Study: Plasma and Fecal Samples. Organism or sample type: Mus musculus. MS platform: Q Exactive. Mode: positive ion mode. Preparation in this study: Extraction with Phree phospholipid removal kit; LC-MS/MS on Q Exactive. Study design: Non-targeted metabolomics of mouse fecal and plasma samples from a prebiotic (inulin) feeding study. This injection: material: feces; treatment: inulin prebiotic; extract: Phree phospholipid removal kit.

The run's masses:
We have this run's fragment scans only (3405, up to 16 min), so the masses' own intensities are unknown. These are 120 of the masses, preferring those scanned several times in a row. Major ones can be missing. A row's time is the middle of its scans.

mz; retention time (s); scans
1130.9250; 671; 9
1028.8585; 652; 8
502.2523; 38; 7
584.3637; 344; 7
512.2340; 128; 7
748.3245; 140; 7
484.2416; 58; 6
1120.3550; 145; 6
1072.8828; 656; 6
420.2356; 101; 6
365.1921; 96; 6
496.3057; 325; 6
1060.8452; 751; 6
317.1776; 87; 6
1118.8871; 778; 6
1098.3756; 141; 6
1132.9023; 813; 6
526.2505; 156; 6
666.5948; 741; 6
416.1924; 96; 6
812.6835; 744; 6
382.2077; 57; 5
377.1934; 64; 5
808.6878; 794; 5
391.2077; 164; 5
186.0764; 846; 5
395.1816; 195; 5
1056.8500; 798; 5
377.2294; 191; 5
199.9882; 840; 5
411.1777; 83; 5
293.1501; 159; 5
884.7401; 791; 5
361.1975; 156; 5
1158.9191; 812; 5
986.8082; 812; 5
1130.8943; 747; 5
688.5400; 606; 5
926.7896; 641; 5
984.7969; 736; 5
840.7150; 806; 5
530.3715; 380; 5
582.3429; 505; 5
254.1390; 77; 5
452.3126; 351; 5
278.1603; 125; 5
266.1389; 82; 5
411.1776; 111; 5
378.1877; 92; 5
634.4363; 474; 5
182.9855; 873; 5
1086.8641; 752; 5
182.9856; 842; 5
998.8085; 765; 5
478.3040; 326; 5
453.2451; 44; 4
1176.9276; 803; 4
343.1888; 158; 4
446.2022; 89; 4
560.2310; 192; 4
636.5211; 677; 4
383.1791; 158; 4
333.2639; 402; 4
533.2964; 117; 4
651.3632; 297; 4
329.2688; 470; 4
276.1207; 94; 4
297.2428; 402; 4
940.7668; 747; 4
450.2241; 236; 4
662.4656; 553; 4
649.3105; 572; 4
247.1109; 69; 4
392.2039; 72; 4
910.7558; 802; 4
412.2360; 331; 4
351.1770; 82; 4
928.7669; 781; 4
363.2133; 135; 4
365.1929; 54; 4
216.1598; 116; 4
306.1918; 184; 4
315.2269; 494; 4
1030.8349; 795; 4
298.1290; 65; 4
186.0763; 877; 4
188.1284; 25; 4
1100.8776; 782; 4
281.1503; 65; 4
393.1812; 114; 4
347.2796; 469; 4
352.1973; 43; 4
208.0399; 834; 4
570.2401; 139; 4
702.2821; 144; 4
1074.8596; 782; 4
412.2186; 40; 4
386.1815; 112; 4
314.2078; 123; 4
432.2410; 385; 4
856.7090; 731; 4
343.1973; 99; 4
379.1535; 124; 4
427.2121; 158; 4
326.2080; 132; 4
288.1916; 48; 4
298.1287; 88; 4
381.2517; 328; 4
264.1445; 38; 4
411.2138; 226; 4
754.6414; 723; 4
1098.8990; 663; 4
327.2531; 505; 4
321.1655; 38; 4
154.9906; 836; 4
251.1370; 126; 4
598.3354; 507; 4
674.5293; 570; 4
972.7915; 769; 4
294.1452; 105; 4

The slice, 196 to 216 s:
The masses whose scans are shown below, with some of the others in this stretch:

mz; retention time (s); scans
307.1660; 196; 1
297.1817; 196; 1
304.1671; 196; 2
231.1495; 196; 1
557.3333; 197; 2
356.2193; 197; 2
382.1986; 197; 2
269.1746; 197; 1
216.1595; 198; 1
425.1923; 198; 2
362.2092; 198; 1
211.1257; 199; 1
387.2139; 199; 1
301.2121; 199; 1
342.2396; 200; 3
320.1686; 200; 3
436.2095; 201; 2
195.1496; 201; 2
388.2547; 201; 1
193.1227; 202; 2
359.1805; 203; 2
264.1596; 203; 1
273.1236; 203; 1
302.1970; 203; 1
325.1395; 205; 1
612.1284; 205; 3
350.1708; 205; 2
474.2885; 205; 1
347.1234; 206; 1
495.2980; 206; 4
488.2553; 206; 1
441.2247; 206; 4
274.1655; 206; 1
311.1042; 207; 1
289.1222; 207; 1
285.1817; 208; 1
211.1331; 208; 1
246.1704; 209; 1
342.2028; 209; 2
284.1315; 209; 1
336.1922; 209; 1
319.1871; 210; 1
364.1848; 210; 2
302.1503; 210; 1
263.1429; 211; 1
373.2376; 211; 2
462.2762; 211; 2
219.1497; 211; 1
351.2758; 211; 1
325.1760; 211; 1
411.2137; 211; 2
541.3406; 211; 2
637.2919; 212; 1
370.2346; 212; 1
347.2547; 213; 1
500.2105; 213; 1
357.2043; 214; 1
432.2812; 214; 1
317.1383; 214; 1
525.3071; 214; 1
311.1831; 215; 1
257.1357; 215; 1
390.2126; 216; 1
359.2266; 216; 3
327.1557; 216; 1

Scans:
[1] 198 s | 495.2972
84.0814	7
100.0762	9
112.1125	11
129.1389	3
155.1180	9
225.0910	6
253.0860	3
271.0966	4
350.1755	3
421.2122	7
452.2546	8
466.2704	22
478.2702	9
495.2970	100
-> Likely formula C28H38N4O4 ([M+H]+, ion C28H39N4O4+). Estimated probability 0.99.
Assigned peaks: 84.0814 C5H10N+; 100.0762 C5H10NO+; 112.1125 C7H14N+; 129.1389 C7H17N2+; 155.1180 C8H15N2O+; 225.0910 C15H13O2+; 253.0860 C16H13O3+; 271.0966 C16H15O4+; 350.1755 C22H24NO3+; 421.2122 C25H29N2O4+ (C3H10N2 lost); 452.2546 C26H34N3O4+ (C2H5N lost); 466.2704 C27H36N3O4+ (CH3N lost); 478.2702 C28H36N3O4+ (NH3 lost); 495.2970 C28H39N4O4+ (precursor)
Chance of each structure for C28H38N4O4 [M+H]+: O=C1CC2NCCCNCCCCN(CCCN1)C(=O)CCc1ccc(O)c(c1)Oc1ccc2cc1 (in silico) 0.18; something else 0.82

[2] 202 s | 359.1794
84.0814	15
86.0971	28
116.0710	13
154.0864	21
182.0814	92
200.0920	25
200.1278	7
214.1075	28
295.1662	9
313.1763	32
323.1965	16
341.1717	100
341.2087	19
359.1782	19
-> Best ion formula, uncertain: C16H27N2O7+. Estimated probability 0.54.
Assigned peaks: 84.0814 C5H10N+; 86.0971 C5H12N+; 116.0710 C5H10NO2+; 154.0864 C8H12NO2+; 182.0814 C9H12NO3+; 200.0920 C9H14NO4+; 200.1278 C10H18NO3+; 214.1075 C10H16NO4+; 295.1662 C15H23N2O4+ (CH2O2 + H2O lost); 313.1763 C15H25N2O5+ (CH2O2 lost); 341.1717 C16H25N2O6+ (H2O lost); 359.1782 C16H27N2O7+ (precursor)

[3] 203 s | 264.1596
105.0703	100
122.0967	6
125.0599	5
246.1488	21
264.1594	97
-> Likely formula C15H21NO3 ([M+H]+, ion C15H22NO3+). Estimated probability 0.90.
Assigned peaks: 105.0703 C8H9+; 122.0967 C8H12N+; 125.0599 C7H9O2+; 246.1488 C15H20NO2+ (H2O lost); 264.1594 C15H22NO3+ (precursor)
Chance of each structure for C15H21NO3 [M+H]+: O=C(O)C1CCC(O)C(NCCc2ccccc2)C1 (in silico) 0.07; 7-oxo-7-(2-phenylethylamino)heptanoic acid, O=C(O)CCCCCC(=O)NCCc1ccccc1 (in silico) 0.06; something else 0.87

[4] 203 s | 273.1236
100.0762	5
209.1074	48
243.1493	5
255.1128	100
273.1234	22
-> Likely formula C15H16N2O3 ([M+H]+, ion C15H17N2O3+). Estimated probability 0.96.
Assigned peaks: 100.0762 C5H10NO+; 209.1074 C14H13N2+ (CH2O2 + H2O lost); 255.1128 C15H15N2O2+ (H2O lost); 273.1234 C15H17N2O3+ (precursor)

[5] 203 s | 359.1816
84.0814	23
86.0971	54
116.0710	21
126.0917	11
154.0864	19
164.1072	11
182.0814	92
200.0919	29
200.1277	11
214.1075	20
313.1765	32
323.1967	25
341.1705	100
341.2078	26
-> Best ion formula, uncertain: C16H27N2O7+. Estimated probability 0.54.
Assigned peaks: 84.0814 C5H10N+; 86.0971 C5H12N+; 116.0710 C5H10NO2+; 126.0917 C7H12NO+; 154.0864 C8H12NO2+; 164.1072 C10H14NO+; 182.0814 C9H12NO3+; 200.0919 C9H14NO4+; 200.1277 C10H18NO3+; 214.1075 C10H16NO4+; 313.1765 C15H25N2O5+ (CH2O2 lost); 341.1705 C16H25N2O6+ (H2O lost)

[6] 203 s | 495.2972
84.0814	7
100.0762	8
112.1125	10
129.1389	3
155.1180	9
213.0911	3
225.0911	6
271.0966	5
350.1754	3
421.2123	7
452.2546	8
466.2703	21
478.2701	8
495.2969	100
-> Likely formula C28H38N4O4 ([M+H]+, ion C28H39N4O4+). Estimated probability 0.99.
Assigned peaks: 84.0814 C5H10N+; 100.0762 C5H10NO+; 112.1125 C7H14N+; 129.1389 C7H17N2+; 155.1180 C8H15N2O+; 213.0911 C14H13O2+; 225.0911 C15H13O2+; 271.0966 C16H15O4+; 350.1754 C22H24NO3+; 421.2123 C25H29N2O4+ (C3H10N2 lost); 452.2546 C26H34N3O4+ (C2H5N lost); 466.2703 C27H36N3O4+ (CH3N lost); 478.2701 C28H36N3O4+ (NH3 lost); 495.2969 C28H39N4O4+ (precursor)
Chance of each structure for C28H38N4O4 [M+H]+: O=C1CC2NCCCNCCCCN(CCCN1)C(=O)CCc1ccc(O)c(c1)Oc1ccc2cc1 (in silico) 0.18; something else 0.82

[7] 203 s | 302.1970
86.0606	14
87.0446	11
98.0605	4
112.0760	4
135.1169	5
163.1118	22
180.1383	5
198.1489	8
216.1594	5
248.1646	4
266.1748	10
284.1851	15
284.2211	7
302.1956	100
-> The ion is C15H28NO5+. Estimated probability 0.99.
Assigned peaks: 86.0606 C4H8NO+; 87.0446 C4H7O2+; 98.0605 C5H8NO+; 112.0760 C6H10NO+; 135.1169 C10H15+; 163.1118 C11H15O+; 180.1383 C11H18NO+; 198.1489 C11H20NO2+; 216.1594 C11H22NO3+ (C4H6O2 lost); 248.1646 C15H22NO2+ (3 H2O lost); 266.1748 C15H24NO3+ (2 H2O lost); 284.1851 C15H26NO4+ (H2O lost); 302.1956 C15H28NO5+ (precursor)

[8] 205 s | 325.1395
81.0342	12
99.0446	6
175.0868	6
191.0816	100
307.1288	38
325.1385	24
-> [M+H]+ of C15H20N2O6, probably Quinoxalinedione + 2Methyl +, Cc1cc2[nH]c(=O)c(=O)n(CC(O)C(O)C(O)CO)c2cc1C. Estimated probability 0.84. Class: Diazanaphthalenes.
Assigned peaks: 81.0342 C5H5O+; 99.0446 C5H7O2+; 175.0868 C10H11N2O+; 191.0816 C10H11N2O2+; 307.1288 C15H19N2O5+ (H2O lost); 325.1385 C15H21N2O6+ (precursor)
Chance of each structure for C15H20N2O6 [M+H]+: Quinoxalinedione + 2Methyl +, Cc1cc2[nH]c(=O)c(=O)n(CC(O)C(O)C(O)CO)c2cc1C 0.84; something else 0.16

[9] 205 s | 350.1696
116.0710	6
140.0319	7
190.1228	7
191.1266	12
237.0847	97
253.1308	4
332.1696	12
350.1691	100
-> Likely formula C15H25N3O5 ([M+Na]+, ion C15H25N3NaO5+). Estimated probability 0.73.
Assigned peaks: 116.0710 C5H10NO2+; 140.0319 C4H7NNaO3+; 190.1228 C12H16NO+; 237.0847 C9H14N2NaO4+; 350.1691 C15H25N3NaO5+ (precursor)

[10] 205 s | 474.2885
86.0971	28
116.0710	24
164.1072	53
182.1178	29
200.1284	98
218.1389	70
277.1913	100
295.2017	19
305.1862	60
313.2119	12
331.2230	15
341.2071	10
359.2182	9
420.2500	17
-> Low-mass fragments fit 116.0710 C5H10NO2+, 86.0971 C5H12N+.

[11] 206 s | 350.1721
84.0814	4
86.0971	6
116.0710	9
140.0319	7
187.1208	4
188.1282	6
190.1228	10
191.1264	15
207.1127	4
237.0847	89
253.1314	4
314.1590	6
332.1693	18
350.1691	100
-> Low-mass fragments fit 116.0710 C5H10NO2+, 86.0971 C5H12N+.

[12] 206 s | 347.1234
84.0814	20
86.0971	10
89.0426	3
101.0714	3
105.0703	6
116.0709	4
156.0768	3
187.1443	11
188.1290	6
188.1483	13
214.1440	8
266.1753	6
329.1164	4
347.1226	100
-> [M+Na]+ of C15H20N2O6, probably Quinoxalinedione + 2Methyl +, Cc1cc2[nH]c(=O)c(=O)n(CC(O)C(O)C(O)CO)c2cc1C. Another ion of the same compound would help confirm this. Estimated probability 0.73.
Assigned peaks: 84.0814 C5H10N+; 86.0971 C5H12N+; 101.0714 C4H9N2O+; 105.0703 C8H9+; 116.0709 C5H10NO2+; 188.1290 C9H18NO3+; 347.1226 C15H20N2NaO6+ (precursor)

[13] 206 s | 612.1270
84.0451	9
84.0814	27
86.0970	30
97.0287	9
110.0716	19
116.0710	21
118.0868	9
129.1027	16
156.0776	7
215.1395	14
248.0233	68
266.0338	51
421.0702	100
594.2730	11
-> Low-mass fragments fit 129.1027 C6H13N2O+, 118.0868 C5H12NO2+, 116.0710 C5H10NO2+, 110.0716 C5H8N3+, 97.0287 C5H5O2+, 86.0970 C5H12N+, 84.0814 C5H10N+, 84.0451 C4H6NO+.

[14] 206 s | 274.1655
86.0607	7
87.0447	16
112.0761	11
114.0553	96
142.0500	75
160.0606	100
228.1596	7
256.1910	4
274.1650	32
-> Likely formula C13H23NO5 ([M+H]+, ion C13H24NO5+). Estimated probability 0.99.
Assigned peaks: 86.0607 C4H8NO+; 87.0447 C4H7O2+; 112.0761 C6H10NO+; 114.0553 C5H8NO2+; 142.0500 C6H8NO3+; 160.0606 C6H10NO4+; 228.1596 C12H22NO3+ (CH2O2 lost); 274.1650 C13H24NO5+ (precursor)
Chance of each structure for C13H23NO5 [M+H]+: CCCCCC(=O)CC(NCCCC(=O)O)C(=O)O (in silico) 0.21; something else 0.79

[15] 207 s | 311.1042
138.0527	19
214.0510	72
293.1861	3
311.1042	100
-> Likely formula C12H20N2O4S ([M+Na]+, ion C12H20N2NaO4S+). Estimated probability 0.99. Class: Carboxylic acids and derivatives.
Assigned peaks: 138.0527 C5H9NNaO2+; 214.0510 C7H13NNaO3S+ (C5H7NO lost); 311.1042 C12H20N2NaO4S+ (precursor)
Chance of each structure for C12H20N2O4S [M+Na]+: CSCCC(NC(C)=O)C(=O)N1CCCC1C(=O)O (in silico) 0.17; something else 0.83

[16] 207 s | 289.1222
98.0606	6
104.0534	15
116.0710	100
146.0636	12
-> Elutes with scan 15, and the two masses fit one molecule, C12H20N2O4S, as [M+Na]+ there and [M+H]+ here. That would make the ion C12H21N2O4S+.
Assigned peaks: 98.0606 C5H8NO+; 104.0534 C4H10NS+; 116.0710 C5H10NO2+; 146.0636 C6H12NOS+
Chance of each structure for C12H20N2O4S [M+H]+: CSCCC(NC(C)=O)C(=O)N1CCCC1C(=O)O (in silico) 0.19; something else 0.81

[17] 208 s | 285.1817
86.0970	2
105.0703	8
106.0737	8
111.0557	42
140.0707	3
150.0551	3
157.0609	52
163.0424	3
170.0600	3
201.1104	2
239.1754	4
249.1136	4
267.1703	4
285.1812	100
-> Low-mass fragments fit 157.0609 C6H9N2O3+, 111.0557 C5H7N2O+, 105.0703 C8H9+.

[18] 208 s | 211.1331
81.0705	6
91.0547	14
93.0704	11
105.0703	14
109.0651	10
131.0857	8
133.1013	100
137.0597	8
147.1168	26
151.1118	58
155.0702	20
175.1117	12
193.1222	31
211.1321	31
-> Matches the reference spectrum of Jasmonic acid. Formula C12H18O3, ion [M+H]+, structure CCC=CCC1C(=O)CCC1CC(=O)O.
Assigned peaks: 81.0705 C6H9+; 91.0547 C7H7+; 93.0704 C7H9+; 105.0703 C8H9+; 109.0651 C7H9O+; 131.0857 C10H11+; 133.1013 C10H13+ (C2H6O3 lost); 137.0597 C8H9O2+ (C4H10O lost); 147.1168 C11H15+ (CH2O2 + H2O lost); 151.1118 C10H15O+ (C2H4O2 lost); 155.0702 C8H11O3+ (C4H8 lost); 175.1117 C12H15O+ (2 H2O lost); 193.1222 C12H17O2+ (H2O lost); 211.1321 C12H19O3+ (precursor)

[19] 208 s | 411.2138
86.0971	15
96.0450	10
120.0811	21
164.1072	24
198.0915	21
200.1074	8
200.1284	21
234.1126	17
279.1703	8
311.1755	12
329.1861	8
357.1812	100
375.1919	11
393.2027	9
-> Likely formula C20H30N2O7 ([M+H]+, ion C20H31N2O7+). Estimated probability 0.94.
Assigned peaks: 86.0971 C5H12N+; 96.0450 C5H6NO+; 120.0811 C8H10N+; 164.1072 C10H14NO+; 198.0915 C13H12NO+; 200.1074 C13H14NO+; 200.1284 C10H18NO3+; 234.1126 C13H16NO3+; 279.1703 C15H23N2O3+; 311.1755 C19H23N2O2+; 329.1861 C19H25N2O3+; 357.1812 C20H25N2O4+ (3 H2O lost); 375.1919 C20H27N2O5+ (2 H2O lost); 393.2027 C20H29N2O6+ (H2O lost)

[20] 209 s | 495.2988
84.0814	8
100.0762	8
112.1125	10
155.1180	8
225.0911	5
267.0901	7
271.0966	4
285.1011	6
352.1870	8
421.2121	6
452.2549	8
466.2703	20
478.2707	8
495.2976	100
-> Likely formula C28H38N4O4 ([M+H]+, ion C28H39N4O4+). A better scan would help confirm this. Estimated probability 0.75.
Assigned peaks: 84.0814 C5H10N+; 100.0762 C5H10NO+; 112.1125 C7H14N+; 155.1180 C8H15N2O+; 225.0911 C15H13O2+; 267.0901 C16H13NO3+•; 271.0966 C16H15O4+; 285.1011 C16H15NO4+•; 421.2121 C25H29N2O4+ (C3H10N2 lost); 452.2549 C26H34N3O4+ (C2H5N lost); 466.2703 C27H36N3O4+ (CH3N lost); 478.2707 C28H36N3O4+ (NH3 lost); 495.2976 C28H39N4O4+ (precursor)
Chance of each structure for C28H38N4O4 [M+H]+: O=C1CC2NCCCNCCCCN(CCCN1)C(=O)CCc1ccc(O)c(c1)Oc1ccc2cc1 (in silico) 0.13; something else 0.87

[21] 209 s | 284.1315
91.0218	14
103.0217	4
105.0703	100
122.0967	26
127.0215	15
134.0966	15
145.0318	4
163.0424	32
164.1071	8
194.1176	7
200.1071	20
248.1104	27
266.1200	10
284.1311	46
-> Likely formula C14H21NO3S ([M+H]+, ion C14H22NO3S+). Estimated probability 0.85.
Assigned peaks: 91.0218 C3H7OS+; 103.0217 C4H7OS+; 105.0703 C8H9+; 122.0967 C8H12N+; 127.0215 C6H7OS+; 134.0966 C9H12N+; 145.0318 C6H9O2S+; 163.0424 C6H11O3S+; 164.1071 C10H14NO+; 194.1176 C11H16NO2+ (C3H6OS lost); 200.1071 C13H14NO+; 248.1104 C14H18NOS+ (2 H2O lost); 284.1311 C14H22NO3S+ (precursor)

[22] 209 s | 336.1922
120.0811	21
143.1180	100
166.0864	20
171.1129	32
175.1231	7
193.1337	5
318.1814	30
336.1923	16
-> Likely formula C17H25N3O4 ([M+H]+, ion C17H26N3O4+). Estimated probability 0.96.
Assigned peaks: 120.0811 C8H10N+; 143.1180 C7H15N2O+; 166.0864 C9H12NO2+; 171.1129 C8H15N2O2+; 175.1231 C11H15N2+; 193.1337 C11H17N2O+; 318.1814 C17H24N3O3+ (H2O lost); 336.1923 C17H26N3O4+ (precursor)
Chance of each structure for C17H25N3O4 [M+H]+: Gly-Leu-Phe, CC(C)CC(NC(=O)CN)C(=O)NC(Cc1ccccc1)C(=O)O 0.10; Leu-Gly-Phe, CC(C)CC(N)C(=O)NCC(=O)NC(Cc1ccccc1)C(=O)O 0.05; Val-Ala-Phe, CC(NC(=O)C(N)C(C)C)C(=O)NC(Cc1ccccc1)C(=O)O 0.04; something else 0.81

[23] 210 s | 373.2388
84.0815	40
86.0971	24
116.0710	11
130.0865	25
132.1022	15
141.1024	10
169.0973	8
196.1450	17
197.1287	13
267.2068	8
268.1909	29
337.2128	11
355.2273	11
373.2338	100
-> Low-mass fragments fit 132.1022 C6H14NO2+, 130.0865 C6H12NO2+, 116.0710 C5H10NO2+, 86.0971 C5H12N+, 84.0815 C5H10N+.

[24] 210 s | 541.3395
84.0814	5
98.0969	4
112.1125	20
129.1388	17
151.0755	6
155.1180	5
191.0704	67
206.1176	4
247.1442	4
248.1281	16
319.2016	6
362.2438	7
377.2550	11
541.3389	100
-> Likely formula C30H44N4O5 ([M+H]+, ion C30H45N4O5+). Estimated probability 0.90.
Assigned peaks: 84.0814 C5H10N+; 98.0969 C6H12N+; 112.1125 C7H14N+; 129.1388 C7H17N2+; 151.0755 C9H11O2+; 155.1180 C8H15N2O+; 191.0704 C11H11O3+; 206.1176 C12H16NO2+; 247.1442 C14H19N2O2+; 248.1281 C14H18NO3+; 319.2016 C18H27N2O3+; 362.2438 C20H32N3O3+; 377.2550 C20H33N4O3+; 541.3389 C30H45N4O5+ (precursor)

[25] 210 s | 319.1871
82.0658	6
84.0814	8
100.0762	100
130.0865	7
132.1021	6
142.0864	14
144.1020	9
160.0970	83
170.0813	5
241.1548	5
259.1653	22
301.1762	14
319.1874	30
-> The ion is C14H27N2O6+. Estimated probability 0.92. Class: Carboxylic acids and derivatives.
Assigned peaks: 82.0658 C5H8N+; 84.0814 C5H10N+; 100.0762 C5H10NO+; 130.0865 C6H12NO2+; 132.1021 C6H14NO2+; 142.0864 C7H12NO2+; 144.1020 C7H14NO2+; 160.0970 C7H14NO3+; 170.0813 C8H12NO3+; 241.1548 C12H21N2O3+ (C2H6O3 lost); 259.1653 C12H23N2O4+ (C2H4O2 lost); 301.1762 C14H25N2O5+ (H2O lost); 319.1874 C14H27N2O6+ (precursor)

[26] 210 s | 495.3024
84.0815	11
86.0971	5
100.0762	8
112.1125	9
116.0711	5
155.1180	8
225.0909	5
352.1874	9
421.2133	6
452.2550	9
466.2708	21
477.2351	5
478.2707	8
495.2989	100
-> Low-mass fragments fit 116.0711 C5H10NO2+, 112.1125 C7H14N+, 100.0762 C5H10NO+, 86.0971 C5H12N+, 84.0815 C5H10N+.

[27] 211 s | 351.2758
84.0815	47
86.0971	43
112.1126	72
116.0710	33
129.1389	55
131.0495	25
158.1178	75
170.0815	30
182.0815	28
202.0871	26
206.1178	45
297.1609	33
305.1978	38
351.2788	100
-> Low-mass fragments fit 158.1178 C8H16NO2+, 129.1389 C7H17N2+, 116.0710 C5H10NO2+, 112.1126 C7H14N+, 86.0971 C5H12N+, 84.0815 C5H10N+. Candidate ion formulas, none certain: C19H35N4O2+, score 0.11.

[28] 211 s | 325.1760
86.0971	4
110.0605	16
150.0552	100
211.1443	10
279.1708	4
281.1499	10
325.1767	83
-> Best ion formula, uncertain: C16H25N2O5+. Another ion of the same compound would help confirm this. Estimated probability 0.76.
Assigned peaks: 86.0971 C5H12N+; 110.0605 C6H8NO+; 150.0552 C8H8NO2+; 211.1443 C11H19N2O2+; 279.1708 C15H23N2O3+ (CH2O2 lost); 281.1499 C14H21N2O4+ (C2H4O lost); 325.1767 C16H25N2O5+ (precursor)

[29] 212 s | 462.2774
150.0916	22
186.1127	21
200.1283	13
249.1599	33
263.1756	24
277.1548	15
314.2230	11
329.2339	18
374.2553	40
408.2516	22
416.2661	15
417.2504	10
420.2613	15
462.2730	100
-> Low-mass fragments fit 150.0916 C9H12NO+.

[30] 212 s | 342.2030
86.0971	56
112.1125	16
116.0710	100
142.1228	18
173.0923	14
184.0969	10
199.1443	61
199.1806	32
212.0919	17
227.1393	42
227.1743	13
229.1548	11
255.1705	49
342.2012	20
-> Likely formula C16H27N3O5 ([M+H]+, ion C16H28N3O5+). Estimated probability 0.75.
Assigned peaks: 86.0971 C5H12N+; 112.1125 C7H14N+; 116.0710 C5H10NO2+; 142.1228 C8H16NO+; 173.0923 C7H13N2O3+; 184.0969 C9H14NO3+; 199.1443 C10H19N2O2+; 199.1806 C11H23N2O+; 212.0919 C10H14NO4+; 227.1393 C11H19N2O3+; 229.1548 C11H21N2O3+; 255.1705 C13H23N2O3+ (C3H5NO2 lost); 342.2012 C16H28N3O5+ (precursor)

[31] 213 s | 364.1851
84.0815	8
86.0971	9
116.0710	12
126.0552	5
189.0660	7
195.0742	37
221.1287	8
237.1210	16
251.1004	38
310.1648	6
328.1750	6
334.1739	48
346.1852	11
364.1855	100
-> Appears at about the same time as scan 30, and together they fit one molecule, C16H27N3O5, as [M+H]+ there and [M+Na]+ here. That would make the ion C16H27N3NaO5+.
Assigned peaks: 84.0815 C5H10N+; 86.0971 C5H12N+; 116.0710 C5H10NO2+; 126.0552 C6H8NO2+; 189.0660 C10H9N2O2+; 195.0742 C7H12N2NaO3+; 221.1287 C12H17N2O2+; 237.1210 C10H18N2NaO3+; 251.1004 C10H16N2NaO4+; 334.1739 C15H25N3NaO4+ (CH2O lost); 364.1855 C16H27N3NaO5+ (precursor)

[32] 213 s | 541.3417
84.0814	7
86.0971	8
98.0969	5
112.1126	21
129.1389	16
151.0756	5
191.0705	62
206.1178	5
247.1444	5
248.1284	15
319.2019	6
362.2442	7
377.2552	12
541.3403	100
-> Likely formula C30H44N4O5 ([M+H]+, ion C30H45N4O5+). Estimated probability 0.88.
Assigned peaks: 84.0814 C5H10N+; 86.0971 C5H12N+; 98.0969 C6H12N+; 112.1126 C7H14N+; 129.1389 C7H17N2+; 151.0756 C9H11O2+; 191.0705 C11H11O3+; 206.1178 C12H16NO2+; 247.1444 C14H19N2O2+; 248.1284 C14H18NO3+; 319.2019 C18H27N2O3+; 362.2442 C20H32N3O3+; 377.2552 C20H33N4O3+; 541.3403 C30H45N4O5+ (precursor)

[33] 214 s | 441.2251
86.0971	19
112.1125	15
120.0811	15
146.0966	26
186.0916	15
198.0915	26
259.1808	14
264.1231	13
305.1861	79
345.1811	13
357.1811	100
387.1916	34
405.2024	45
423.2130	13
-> Likely formula C21H32N2O8 ([M+H]+, ion C21H33N2O8+). Estimated probability 0.86.
Assigned peaks: 86.0971 C5H12N+; 112.1125 C7H14N+; 120.0811 C8H10N+; 146.0966 C10H12N+; 186.0916 C12H12NO+; 198.0915 C13H12NO+; 259.1808 C16H23N2O+; 264.1231 C14H18NO4+; 305.1861 C17H25N2O3+; 345.1811 C19H25N2O4+; 357.1811 C20H25N2O4+; 387.1916 C21H27N2O5+ (3 H2O lost); 405.2024 C21H29N2O6+ (2 H2O lost); 423.2130 C21H31N2O7+ (H2O lost)

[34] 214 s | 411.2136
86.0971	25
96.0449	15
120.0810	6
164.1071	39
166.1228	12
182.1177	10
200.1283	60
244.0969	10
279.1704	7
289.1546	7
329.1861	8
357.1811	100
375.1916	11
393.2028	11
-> Likely formula C20H30N2O7 ([M+H]+, ion C20H31N2O7+). Estimated probability 0.96.
Assigned peaks: 86.0971 C5H12N+; 96.0449 C5H6NO+; 120.0810 C8H10N+; 164.1071 C10H14NO+; 166.1228 C10H16NO+; 182.1177 C10H16NO2+; 200.1283 C10H18NO3+; 279.1704 C15H23N2O3+; 289.1546 C16H21N2O3+; 329.1861 C19H25N2O3+; 357.1811 C20H25N2O4+ (3 H2O lost); 375.1916 C20H27N2O5+ (2 H2O lost); 393.2028 C20H29N2O6+ (H2O lost)

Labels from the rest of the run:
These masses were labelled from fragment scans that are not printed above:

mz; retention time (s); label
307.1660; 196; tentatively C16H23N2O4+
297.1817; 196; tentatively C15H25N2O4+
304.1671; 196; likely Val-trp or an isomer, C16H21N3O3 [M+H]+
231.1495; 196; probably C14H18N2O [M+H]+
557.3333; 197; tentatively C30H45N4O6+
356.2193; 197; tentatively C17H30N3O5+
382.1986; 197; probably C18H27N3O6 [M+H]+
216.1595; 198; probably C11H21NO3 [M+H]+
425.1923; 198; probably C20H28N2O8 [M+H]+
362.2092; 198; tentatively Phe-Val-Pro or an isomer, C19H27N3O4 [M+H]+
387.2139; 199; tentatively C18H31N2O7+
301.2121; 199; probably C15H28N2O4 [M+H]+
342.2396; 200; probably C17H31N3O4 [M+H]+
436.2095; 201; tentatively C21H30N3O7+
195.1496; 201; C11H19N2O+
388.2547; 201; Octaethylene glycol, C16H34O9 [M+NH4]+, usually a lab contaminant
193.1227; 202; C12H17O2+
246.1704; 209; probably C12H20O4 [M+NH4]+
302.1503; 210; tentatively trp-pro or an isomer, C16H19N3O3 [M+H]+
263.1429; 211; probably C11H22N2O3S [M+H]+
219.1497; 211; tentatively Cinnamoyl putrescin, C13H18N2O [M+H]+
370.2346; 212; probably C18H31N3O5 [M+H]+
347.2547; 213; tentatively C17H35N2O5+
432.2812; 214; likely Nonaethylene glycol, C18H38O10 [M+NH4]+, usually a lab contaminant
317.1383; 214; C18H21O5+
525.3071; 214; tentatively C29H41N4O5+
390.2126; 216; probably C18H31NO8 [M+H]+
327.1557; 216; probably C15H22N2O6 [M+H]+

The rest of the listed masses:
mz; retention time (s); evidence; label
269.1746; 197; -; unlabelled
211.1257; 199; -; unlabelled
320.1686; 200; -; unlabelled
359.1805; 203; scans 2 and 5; tentatively C16H27N2O7+
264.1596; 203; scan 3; probably C15H21NO3 [M+H]+
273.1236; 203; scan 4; probably C15H16N2O3 [M+H]+
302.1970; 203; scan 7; C15H28NO5+
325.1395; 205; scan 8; likely Quinoxalinedione + 2Methyl +, C15H20N2O6 [M+H]+
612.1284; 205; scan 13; unlabelled
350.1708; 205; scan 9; probably C15H25N3O5 [M+Na]+
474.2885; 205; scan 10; unlabelled
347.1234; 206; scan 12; likely Quinoxalinedione + 2Methyl +, C15H20N2O6 [M+Na]+
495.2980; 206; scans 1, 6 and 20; probably C28H38N4O4 [M+H]+
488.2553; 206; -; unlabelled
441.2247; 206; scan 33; probably C21H32N2O8 [M+H]+
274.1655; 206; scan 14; probably C13H23NO5 [M+H]+
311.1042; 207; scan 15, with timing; probably [M+Na]+ of the molecule that gives 289.1222 (C12H20N2O4S)
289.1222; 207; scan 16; probably C12H20N2O4S [M+H]+
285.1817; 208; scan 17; unlabelled
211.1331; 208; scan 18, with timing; putatively Jasmonic acid, C12H18O3 [M+H]+, though it may just be [M+H-H2O]+ of the molecule that gives 246.1704 (C12H20O4)
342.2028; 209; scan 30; probably C16H27N3O5 [M+H]+
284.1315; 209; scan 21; probably C14H21NO3S [M+H]+
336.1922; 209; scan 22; probably C17H25N3O4 [M+H]+
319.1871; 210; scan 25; C14H27N2O6+
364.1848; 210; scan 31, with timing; probably [M+Na]+ of the molecule that gives 342.2028 (C16H27N3O5)
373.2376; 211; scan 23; unlabelled
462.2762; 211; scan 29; unlabelled
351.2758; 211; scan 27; unlabelled
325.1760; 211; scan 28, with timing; probably [M+H-NH3]+ of the molecule that gives 342.2028 (C16H27N3O5)
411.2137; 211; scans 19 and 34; probably C20H30N2O7 [M+H]+
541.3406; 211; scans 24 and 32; probably C30H44N4O5 [M+H]+
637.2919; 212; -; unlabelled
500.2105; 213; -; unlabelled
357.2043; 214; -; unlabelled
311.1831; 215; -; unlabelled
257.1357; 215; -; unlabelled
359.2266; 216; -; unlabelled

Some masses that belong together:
- At 207 s, 2 masses probably come from one molecule, C12H20N2O4S: 289.1222 [M+H]+ and 311.1042 [M+Na]+.
- At 209 s, 3 masses probably come from one molecule, C16H27N3O5: 342.2028 [M+H]+, 364.1848 [M+Na]+ and 325.1760 [M+H-NH3]+.